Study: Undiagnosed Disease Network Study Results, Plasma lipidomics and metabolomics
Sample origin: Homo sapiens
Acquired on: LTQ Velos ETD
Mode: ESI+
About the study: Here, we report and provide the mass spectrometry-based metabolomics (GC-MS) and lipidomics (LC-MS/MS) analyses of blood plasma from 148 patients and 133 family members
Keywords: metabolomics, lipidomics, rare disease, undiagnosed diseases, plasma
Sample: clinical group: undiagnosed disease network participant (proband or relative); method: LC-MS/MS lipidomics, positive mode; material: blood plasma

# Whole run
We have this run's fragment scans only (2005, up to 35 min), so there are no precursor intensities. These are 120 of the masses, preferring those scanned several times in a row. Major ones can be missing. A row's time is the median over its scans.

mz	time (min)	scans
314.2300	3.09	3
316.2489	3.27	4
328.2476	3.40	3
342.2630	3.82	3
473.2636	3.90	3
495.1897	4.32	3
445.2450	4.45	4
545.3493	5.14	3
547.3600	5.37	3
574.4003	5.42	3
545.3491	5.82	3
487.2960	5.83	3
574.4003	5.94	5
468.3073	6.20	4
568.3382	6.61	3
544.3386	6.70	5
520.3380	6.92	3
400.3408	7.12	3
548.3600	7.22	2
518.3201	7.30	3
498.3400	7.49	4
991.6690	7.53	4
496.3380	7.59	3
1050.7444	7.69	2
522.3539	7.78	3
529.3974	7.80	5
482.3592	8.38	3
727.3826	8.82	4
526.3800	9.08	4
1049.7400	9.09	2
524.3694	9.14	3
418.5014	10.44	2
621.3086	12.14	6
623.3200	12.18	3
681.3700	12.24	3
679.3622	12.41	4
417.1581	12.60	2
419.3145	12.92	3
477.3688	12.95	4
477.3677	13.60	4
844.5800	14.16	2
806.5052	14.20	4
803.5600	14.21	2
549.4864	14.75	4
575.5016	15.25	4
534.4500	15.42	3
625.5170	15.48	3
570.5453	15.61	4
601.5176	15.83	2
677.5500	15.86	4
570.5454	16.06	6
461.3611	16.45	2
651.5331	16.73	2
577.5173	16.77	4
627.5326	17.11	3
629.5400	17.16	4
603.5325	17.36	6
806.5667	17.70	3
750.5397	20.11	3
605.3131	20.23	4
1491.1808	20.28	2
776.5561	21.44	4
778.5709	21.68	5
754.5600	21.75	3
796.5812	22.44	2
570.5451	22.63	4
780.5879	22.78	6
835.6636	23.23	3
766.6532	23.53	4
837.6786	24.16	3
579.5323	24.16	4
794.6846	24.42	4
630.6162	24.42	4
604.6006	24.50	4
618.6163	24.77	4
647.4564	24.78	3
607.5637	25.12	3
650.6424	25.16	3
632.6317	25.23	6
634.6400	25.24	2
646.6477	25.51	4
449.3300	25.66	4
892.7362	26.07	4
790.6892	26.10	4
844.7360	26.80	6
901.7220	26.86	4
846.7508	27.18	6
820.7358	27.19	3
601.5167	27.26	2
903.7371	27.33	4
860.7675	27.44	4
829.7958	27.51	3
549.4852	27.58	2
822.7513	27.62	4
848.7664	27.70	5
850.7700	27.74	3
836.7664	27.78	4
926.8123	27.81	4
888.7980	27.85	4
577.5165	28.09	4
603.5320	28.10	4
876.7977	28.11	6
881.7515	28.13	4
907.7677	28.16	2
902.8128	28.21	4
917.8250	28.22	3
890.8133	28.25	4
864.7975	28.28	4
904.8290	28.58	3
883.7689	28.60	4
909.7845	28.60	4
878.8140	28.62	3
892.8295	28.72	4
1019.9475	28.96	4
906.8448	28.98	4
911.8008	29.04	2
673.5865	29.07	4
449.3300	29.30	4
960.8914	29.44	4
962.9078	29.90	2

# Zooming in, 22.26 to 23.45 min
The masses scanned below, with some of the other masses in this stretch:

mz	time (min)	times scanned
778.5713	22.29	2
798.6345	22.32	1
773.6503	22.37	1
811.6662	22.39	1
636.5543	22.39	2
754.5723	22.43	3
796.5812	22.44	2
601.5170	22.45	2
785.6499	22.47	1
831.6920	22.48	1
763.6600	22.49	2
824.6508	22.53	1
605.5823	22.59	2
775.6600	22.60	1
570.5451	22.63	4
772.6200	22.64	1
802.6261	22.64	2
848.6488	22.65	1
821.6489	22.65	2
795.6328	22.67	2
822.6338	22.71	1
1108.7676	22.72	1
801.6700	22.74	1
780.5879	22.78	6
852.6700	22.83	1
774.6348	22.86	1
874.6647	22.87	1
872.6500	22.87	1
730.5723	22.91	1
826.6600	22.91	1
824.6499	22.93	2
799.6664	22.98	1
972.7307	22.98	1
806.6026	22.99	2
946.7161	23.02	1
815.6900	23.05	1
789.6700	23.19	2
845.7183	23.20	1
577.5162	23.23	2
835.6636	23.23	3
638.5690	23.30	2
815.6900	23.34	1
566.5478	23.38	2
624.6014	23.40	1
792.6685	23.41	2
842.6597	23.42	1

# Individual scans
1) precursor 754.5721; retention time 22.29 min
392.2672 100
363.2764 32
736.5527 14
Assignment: Best ion formula, uncertain: C43H81NO7P+. Confidence 0.74.
Fragment ions: 363.2764: C22H37NO3+•

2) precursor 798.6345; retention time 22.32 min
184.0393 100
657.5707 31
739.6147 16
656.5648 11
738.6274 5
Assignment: A weak lead: PC 38:1, C46H90NO8P, [M+H-H2O]+. Confidence 0.59.
Fragment ions: 184.0393: C11H6NO2+

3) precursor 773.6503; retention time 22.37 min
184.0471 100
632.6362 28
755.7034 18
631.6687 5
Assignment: Best ion formula, uncertain: C44H90N2O6P+.

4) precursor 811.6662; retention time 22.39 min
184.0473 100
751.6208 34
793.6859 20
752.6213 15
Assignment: Best ion formula, uncertain: C47H92N2O6P+. Another ion of the same compound would help confirm this.

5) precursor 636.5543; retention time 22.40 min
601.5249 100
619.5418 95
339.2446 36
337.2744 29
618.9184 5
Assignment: Ion formula C39H74NO5+; adduct and structure open. Some main peaks are unassigned, so the spectrum may be mixed.

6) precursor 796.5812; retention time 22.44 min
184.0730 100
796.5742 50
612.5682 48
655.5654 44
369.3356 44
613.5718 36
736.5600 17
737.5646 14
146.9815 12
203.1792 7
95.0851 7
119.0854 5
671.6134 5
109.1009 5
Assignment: Losses from the precursor: C2H4O2 to 736.5600, C2H8NO4P to 655.5654. Small ions: 119.0854 C9H11+, 95.0851 C7H11+. Formula: undetermined. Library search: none.

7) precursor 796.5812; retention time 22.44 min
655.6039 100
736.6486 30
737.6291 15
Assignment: Best ion formula, uncertain: C45H83NO8P+.

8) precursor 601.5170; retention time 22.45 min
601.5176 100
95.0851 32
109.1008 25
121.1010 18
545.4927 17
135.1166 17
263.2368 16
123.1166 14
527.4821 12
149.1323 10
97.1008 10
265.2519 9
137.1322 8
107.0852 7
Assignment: Best ion formula, uncertain: C39H69O4+. Confidence 0.85.
Fragment ions: 95.0851: C7H11+ | 97.1008: C7H13+ | 107.0852: C8H11+ | 109.1008: C8H13+ | 121.1010: C9H13+ | 123.1166: C9H15+ | 135.1166: C10H15+ | 137.1322: C10H17+ | 149.1323: C11H17+ | 263.2368: C18H31O+ | 265.2519: C18H33O+ | 527.4821: C36H63O2+ (loss of C3H6O2) | 545.4927: C36H65O3+ (loss of C3H4O) | 601.5176: precursor

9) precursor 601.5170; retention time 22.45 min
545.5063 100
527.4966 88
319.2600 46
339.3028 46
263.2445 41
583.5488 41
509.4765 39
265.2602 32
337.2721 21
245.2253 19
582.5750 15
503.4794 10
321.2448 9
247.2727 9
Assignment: Best ion formula, uncertain: C39H69O4+.

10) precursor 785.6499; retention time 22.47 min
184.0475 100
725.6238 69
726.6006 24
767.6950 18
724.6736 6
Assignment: Best ion formula, uncertain: C45H90N2O6P+. A better scan would help confirm this.

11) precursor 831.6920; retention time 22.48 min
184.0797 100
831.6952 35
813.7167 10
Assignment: Best ion formula, uncertain: C47H96N2O7P+. Another ion of the same compound would help confirm this.

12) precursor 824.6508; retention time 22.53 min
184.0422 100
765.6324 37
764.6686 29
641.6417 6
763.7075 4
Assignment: Best ion formula, uncertain: C48H91NO7P+. A better scan would help confirm this.

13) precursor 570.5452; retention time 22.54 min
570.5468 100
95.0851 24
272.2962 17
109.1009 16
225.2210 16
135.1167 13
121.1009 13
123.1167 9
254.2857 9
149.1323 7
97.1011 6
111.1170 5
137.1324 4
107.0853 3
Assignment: Small ions: 149.1323 C11H17+, 137.1324 C10H17+, 135.1167 C10H15+, 123.1167 C9H15+, 121.1009 C9H13+, 111.1170 C8H15+, 109.1009 C8H13+, 107.0853 C8H11+, 97.1011 C7H13+, 95.0851 C7H11+. Formula: undetermined. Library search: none.

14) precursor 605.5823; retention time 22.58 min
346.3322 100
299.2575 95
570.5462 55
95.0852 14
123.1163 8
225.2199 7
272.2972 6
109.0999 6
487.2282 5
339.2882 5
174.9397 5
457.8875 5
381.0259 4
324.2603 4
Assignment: Losses from the precursor: H2O + NH3 to 570.5462. Small ions: 123.1163 C9H15+, 95.0852 C7H11+. Formula: undetermined. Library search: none.

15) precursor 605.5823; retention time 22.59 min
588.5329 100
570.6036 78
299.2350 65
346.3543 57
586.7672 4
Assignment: Likely inorganic or metal-containing ion. A better scan would help confirm this. Confidence 0.78.

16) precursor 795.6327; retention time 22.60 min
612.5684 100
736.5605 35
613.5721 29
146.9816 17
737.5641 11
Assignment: Likely formula C44H89N2O6P ([M+Na]+, ion C44H89N2NaO6P+). Confidence 0.78.
Fragment ions: 146.9816: C2H5NaO4P+ | 736.5605: C41H80NNaO6P+ (loss of C3H9N)

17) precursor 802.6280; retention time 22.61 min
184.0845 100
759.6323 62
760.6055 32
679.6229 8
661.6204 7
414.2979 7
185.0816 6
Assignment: Best ion formula, uncertain: C45H89NO8P+.

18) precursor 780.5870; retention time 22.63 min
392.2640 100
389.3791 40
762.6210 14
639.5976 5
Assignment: Best ion formula, uncertain: C45H83NO7P+.

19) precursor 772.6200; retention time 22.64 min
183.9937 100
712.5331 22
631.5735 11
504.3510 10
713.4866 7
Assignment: Best ion formula, uncertain: C44H87NO7P+. A better scan would help confirm this.

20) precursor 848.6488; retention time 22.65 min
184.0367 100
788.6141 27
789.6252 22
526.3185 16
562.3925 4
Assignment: [M+H]+ of PC O-42:6, C50H90NO7P. A better scan would help confirm this. Confidence 0.92.
Fragment ions: 184.0367: C4H11NO5P+

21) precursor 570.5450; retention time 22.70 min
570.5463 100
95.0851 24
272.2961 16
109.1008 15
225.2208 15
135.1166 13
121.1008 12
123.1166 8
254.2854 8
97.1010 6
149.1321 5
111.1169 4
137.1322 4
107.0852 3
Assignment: Small ions: 149.1321 C11H17+, 137.1322 C10H17+, 135.1166 C10H15+, 123.1166 C9H15+, 121.1008 C9H13+, 111.1169 C8H15+, 109.1008 C8H13+, 107.0852 C8H11+, 97.1010 C7H13+, 95.0851 C7H11+. Formula: undetermined. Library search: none.

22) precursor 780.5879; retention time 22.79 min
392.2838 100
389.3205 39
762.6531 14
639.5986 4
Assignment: Best ion formula, uncertain: C45H83NO7P+. Confidence 0.82.
Fragment ions: 389.3205: C29H41+

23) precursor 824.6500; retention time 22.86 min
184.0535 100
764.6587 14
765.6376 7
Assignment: Best ion formula, uncertain: C48H91NO7P+. A better scan would help confirm this.

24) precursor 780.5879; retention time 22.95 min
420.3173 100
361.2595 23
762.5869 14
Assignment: Best ion formula, uncertain: C45H83NO7P+. A better scan would help confirm this.

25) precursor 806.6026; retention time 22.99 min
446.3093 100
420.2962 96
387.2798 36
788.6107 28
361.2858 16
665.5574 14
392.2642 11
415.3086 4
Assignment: Ion formula C47H85NO7P+; adduct and structure open. A better scan would help confirm this.

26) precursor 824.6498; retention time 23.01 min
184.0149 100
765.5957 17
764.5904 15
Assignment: Likely formula C48H90NO7P ([M+H]+, ion C48H91NO7P+). A better scan would help confirm this. Confidence 0.75.
Fragment ions: 184.0149: C7H7NO3P+

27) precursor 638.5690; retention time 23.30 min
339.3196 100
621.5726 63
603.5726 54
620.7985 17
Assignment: Likely inorganic or metal-containing ion. Confidence 0.80.

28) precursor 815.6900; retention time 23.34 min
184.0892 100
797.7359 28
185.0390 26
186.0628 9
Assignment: A weak lead: SM 42:2;O2, C47H93N2O6P, [M+H]+. What was isolated is the M+2 isotope of that ion. Confidence 0.58.

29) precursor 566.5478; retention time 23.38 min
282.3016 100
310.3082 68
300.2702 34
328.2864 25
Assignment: Best ion formula, uncertain: C36H72NO3+. A better scan would help confirm this.

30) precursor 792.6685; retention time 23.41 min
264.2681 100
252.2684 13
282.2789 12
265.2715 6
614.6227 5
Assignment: Probably HexCer 42:2;O2, C48H91NO8, as [M+H-H2O]+. Confidence 0.82.
Fragment ions: 252.2684: C17H34N+ | 264.2681: C18H34N+ | 282.2789: C18H36NO+ | 614.6227: C42H80NO+

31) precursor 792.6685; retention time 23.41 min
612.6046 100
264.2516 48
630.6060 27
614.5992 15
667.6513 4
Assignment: Probably HexCer 42:2;O2, C48H91NO8, as [M+H-H2O]+. Confidence 0.71.
Fragment ions: 612.6046: C42H78NO+ | 614.5992: C42H78O2+• | 630.6060: C46H78+•

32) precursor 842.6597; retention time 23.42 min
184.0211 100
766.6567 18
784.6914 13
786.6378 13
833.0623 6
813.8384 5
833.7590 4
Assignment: Best ion formula, uncertain: C48H93NO8P+. A better scan would help confirm this.

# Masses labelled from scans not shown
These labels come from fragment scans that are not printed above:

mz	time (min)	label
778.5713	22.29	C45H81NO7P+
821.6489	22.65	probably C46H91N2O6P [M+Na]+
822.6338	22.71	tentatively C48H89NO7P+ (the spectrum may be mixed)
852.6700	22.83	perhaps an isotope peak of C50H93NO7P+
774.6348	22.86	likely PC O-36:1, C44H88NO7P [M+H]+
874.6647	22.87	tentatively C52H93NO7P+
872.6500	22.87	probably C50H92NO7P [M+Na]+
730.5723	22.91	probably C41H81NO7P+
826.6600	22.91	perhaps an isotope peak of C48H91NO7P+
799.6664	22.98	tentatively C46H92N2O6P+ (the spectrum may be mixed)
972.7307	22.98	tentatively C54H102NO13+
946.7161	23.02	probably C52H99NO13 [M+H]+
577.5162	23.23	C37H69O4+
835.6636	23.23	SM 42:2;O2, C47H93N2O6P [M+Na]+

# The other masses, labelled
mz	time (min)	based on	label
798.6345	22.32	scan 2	tentatively PC 38:1, C46H90NO8P [M+H-H2O]+
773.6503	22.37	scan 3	tentatively C44H90N2O6P+
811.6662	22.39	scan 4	tentatively C47H92N2O6P+
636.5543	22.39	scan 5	probably C39H74NO5+ (the spectrum may be mixed)
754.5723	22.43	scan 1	tentatively C43H81NO7P+
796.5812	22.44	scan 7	tentatively C45H83NO8P+
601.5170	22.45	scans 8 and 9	tentatively C39H69O4+
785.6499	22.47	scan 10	tentatively C45H90N2O6P+
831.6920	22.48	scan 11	tentatively C47H96N2O7P+
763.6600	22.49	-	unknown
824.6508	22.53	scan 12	tentatively C48H91NO7P+
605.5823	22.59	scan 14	unknown
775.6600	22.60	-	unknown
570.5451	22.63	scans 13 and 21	unknown
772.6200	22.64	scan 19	tentatively C44H87NO7P+
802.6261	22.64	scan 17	tentatively C45H89NO8P+
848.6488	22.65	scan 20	likely PC O-42:6, C50H90NO7P [M+H]+
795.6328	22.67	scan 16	probably C44H89N2O6P [M+Na]+
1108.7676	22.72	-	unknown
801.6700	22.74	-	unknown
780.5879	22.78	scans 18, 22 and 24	tentatively C45H83NO7P+
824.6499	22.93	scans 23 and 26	probably C48H90NO7P [M+H]+
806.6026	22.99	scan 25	probably C47H85NO7P+
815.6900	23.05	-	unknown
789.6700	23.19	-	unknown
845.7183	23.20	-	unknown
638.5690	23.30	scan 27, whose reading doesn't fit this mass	unknown
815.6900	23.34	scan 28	perhaps an isotope peak of C47H94N2O6P+
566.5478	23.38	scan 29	tentatively C36H72NO3+
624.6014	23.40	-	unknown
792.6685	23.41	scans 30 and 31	likely HexCer 42:2;O2, C48H91NO8 [M+H-H2O]+
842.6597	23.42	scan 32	tentatively C48H93NO8P+